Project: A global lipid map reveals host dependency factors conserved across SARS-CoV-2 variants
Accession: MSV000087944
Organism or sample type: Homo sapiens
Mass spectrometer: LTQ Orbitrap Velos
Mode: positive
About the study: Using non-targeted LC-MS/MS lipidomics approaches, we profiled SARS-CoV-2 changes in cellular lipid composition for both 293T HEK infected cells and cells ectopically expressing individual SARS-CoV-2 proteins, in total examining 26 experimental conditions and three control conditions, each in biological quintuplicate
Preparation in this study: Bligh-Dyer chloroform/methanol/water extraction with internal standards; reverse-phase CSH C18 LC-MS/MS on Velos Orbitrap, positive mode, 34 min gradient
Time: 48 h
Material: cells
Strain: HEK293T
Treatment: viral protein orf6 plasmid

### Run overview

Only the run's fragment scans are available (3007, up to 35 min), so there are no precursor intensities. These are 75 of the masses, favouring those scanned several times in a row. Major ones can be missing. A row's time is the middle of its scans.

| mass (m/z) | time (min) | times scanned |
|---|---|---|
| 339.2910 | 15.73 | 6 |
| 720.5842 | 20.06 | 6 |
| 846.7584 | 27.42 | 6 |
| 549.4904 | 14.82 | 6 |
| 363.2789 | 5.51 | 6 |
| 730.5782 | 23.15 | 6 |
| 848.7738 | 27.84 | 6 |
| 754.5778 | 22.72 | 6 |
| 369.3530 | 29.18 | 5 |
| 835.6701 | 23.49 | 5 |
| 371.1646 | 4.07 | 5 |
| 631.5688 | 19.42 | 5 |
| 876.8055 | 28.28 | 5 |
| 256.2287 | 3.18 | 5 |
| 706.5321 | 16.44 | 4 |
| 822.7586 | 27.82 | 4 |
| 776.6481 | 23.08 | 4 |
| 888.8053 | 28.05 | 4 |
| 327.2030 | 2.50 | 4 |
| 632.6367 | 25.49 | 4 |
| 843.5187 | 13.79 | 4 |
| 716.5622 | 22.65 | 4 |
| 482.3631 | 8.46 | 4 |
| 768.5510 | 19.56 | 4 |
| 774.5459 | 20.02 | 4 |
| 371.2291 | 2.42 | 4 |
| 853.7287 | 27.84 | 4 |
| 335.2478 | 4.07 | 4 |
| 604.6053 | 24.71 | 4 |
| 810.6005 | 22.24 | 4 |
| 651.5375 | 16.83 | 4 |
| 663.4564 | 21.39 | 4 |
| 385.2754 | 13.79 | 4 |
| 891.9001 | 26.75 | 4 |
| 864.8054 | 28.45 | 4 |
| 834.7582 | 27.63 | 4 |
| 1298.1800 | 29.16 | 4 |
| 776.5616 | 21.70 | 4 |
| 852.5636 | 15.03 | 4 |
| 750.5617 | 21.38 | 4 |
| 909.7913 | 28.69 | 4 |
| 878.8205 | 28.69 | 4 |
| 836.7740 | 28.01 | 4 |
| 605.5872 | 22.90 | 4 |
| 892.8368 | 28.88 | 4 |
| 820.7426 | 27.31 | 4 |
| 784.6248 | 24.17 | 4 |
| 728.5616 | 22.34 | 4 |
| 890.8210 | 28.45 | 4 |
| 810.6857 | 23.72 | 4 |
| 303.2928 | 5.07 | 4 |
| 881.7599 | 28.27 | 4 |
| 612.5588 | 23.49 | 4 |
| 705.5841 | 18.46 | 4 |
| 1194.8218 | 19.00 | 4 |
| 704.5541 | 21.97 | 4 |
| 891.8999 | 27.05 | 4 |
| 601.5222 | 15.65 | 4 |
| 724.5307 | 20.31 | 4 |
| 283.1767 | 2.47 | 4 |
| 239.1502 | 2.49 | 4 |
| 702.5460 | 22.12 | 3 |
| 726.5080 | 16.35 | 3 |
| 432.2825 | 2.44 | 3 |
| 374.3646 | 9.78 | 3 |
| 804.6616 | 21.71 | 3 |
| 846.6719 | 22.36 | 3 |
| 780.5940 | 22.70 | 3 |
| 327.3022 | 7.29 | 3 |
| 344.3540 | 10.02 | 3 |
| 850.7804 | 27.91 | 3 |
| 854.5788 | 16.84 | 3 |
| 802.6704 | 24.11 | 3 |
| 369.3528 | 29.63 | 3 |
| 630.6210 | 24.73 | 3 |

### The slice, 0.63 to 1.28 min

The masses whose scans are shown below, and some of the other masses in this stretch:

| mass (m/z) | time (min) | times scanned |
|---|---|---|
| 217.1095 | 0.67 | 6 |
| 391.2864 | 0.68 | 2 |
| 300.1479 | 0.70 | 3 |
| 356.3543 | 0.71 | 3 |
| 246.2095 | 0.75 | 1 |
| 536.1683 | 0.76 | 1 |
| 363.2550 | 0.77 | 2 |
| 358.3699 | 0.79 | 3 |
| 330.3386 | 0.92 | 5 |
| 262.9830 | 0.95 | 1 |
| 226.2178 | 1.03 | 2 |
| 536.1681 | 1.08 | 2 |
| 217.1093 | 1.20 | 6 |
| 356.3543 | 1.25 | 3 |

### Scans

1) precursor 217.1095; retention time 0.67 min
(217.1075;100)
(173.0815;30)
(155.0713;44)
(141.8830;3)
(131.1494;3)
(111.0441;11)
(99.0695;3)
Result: Small ions: 173.0815 C8H13O4+, 155.0713 C8H11O3+.

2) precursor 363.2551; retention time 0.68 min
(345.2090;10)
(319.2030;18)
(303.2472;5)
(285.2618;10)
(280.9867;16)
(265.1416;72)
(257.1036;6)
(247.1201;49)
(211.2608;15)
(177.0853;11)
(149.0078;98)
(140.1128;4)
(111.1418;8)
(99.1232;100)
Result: Best ion formula, uncertain: C22H35O4+. This scan alone may not settle the call. Much of the strong signal is not assigned to this ion.

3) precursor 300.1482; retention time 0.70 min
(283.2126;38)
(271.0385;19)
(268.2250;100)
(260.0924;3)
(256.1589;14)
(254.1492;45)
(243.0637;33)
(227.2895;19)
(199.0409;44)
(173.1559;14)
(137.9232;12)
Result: Best ion formula, uncertain: C14H23ClN3O2+. This scan alone may not settle the call. Much of the strong signal is not assigned to this ion.

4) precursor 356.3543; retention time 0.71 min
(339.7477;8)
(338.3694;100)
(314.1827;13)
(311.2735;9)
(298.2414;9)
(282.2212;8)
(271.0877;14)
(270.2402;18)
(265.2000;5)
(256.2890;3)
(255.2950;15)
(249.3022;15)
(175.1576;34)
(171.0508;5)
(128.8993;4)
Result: Best ion formula, uncertain: C22H46NO2+. This scan alone may not settle the call. Much of the strong signal is not assigned to this ion.

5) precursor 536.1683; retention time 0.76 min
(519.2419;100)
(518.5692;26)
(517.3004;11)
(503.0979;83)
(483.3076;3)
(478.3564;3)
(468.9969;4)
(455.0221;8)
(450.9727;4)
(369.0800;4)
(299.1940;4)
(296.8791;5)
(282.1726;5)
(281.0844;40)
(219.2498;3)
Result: Reads as siloxane background ion. This scan alone may not settle the call.

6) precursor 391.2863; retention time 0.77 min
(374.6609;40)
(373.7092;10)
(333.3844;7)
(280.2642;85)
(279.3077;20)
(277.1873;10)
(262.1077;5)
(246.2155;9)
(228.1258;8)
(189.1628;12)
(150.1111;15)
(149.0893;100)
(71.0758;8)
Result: Best ion formula, uncertain: C24H39O4+. This scan alone may not settle the call. Much of the strong signal is not assigned to this ion.

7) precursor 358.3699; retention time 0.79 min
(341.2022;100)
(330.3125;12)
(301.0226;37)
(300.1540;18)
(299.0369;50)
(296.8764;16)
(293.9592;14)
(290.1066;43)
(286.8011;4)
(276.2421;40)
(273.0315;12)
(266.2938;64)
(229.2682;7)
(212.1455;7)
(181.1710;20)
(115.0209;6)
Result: Best ion formula, uncertain: C22H48NO2+. This scan alone may not settle the call. Much of the strong signal is not assigned to this ion.

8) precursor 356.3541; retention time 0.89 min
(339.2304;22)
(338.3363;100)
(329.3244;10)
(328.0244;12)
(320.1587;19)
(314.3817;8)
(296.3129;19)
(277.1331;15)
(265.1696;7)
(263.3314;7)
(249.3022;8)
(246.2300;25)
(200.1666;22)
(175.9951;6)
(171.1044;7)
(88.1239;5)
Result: The ion is C22H46NO2+. This scan alone may not settle the call. Much of the strong signal is not assigned to this ion.

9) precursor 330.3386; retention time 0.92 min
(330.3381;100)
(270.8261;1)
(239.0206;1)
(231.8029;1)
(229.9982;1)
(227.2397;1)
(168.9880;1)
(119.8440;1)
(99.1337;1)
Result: Best ion formula, uncertain: C20H44NO2+. This scan alone may not settle the call.

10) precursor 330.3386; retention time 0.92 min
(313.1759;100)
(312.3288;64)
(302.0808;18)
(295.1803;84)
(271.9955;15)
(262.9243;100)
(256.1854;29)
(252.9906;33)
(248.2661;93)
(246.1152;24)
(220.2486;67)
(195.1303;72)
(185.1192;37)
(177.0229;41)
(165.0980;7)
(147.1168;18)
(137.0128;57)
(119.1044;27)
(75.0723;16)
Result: Best ion formula, uncertain: C20H44NO2+. This scan alone may not settle the call. Much of the strong signal is not assigned to this ion.

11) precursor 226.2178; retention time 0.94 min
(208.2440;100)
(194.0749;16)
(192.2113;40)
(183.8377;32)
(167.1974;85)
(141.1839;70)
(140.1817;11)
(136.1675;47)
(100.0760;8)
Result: Best ion formula, uncertain: C14H28NO+. This scan alone may not settle the call. Much of the strong signal is not assigned to this ion.

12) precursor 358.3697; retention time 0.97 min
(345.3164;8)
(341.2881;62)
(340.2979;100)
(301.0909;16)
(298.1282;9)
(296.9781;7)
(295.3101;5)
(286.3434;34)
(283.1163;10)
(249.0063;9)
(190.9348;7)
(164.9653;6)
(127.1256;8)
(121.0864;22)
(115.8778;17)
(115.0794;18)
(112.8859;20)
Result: Best ion formula, uncertain: C22H48NO2+. Much of the strong signal is not assigned to this ion.

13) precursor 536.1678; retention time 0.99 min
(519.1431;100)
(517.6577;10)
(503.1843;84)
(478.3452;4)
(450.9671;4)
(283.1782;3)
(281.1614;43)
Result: Reads as siloxane background ion. This scan alone may not settle the call.

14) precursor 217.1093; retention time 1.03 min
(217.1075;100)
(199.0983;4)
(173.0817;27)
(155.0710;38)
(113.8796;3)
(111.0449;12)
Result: Losses from the precursor: H2O to 199.0983. Small ions: 173.0817 C8H13O4+, 155.0710 C8H11O3+, 111.0449 C6H7O2+.

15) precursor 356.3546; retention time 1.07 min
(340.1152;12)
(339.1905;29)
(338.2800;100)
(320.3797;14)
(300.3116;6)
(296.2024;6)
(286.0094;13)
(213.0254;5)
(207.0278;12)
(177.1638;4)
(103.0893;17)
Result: Best ion formula, uncertain: C22H46NO2+. This scan alone may not settle the call. Much of the strong signal is not assigned to this ion.

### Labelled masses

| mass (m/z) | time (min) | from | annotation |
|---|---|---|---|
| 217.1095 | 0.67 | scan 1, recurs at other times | unknown (perhaps background, or a peak's tail) |
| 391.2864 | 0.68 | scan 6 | tentatively C24H39O4+ (the spectrum may be mixed) |
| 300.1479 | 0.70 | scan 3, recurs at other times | tentatively C14H23ClN3O2+ (the spectrum may be mixed) (perhaps background, or a peak's tail) |
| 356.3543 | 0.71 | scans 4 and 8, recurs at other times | tentatively C22H46NO2+ (the spectrum may be mixed) (perhaps background, or a peak's tail) |
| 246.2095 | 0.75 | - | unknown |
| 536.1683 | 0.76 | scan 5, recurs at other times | probably a siloxane background ion (perhaps background, or a peak's tail) |
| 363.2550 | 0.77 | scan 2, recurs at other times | tentatively C22H35O4+ (the spectrum may be mixed) (perhaps background, or a peak's tail) |
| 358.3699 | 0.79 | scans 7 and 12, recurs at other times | tentatively C22H48NO2+ (the spectrum may be mixed) (perhaps background, or a peak's tail) |
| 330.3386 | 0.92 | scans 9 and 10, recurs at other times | tentatively C20H44NO2+ (perhaps background, or a peak's tail) |
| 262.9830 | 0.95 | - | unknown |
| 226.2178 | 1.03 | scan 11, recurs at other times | tentatively C14H28NO+ (the spectrum may be mixed) (perhaps background, or a peak's tail) |
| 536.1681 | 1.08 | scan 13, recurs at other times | probably a siloxane background ion (perhaps background, or a peak's tail) |
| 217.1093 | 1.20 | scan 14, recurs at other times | unknown (perhaps background, or a peak's tail) |
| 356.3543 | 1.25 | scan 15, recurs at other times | tentatively C22H46NO2+ (the spectrum may be mixed) (perhaps background, or a peak's tail) |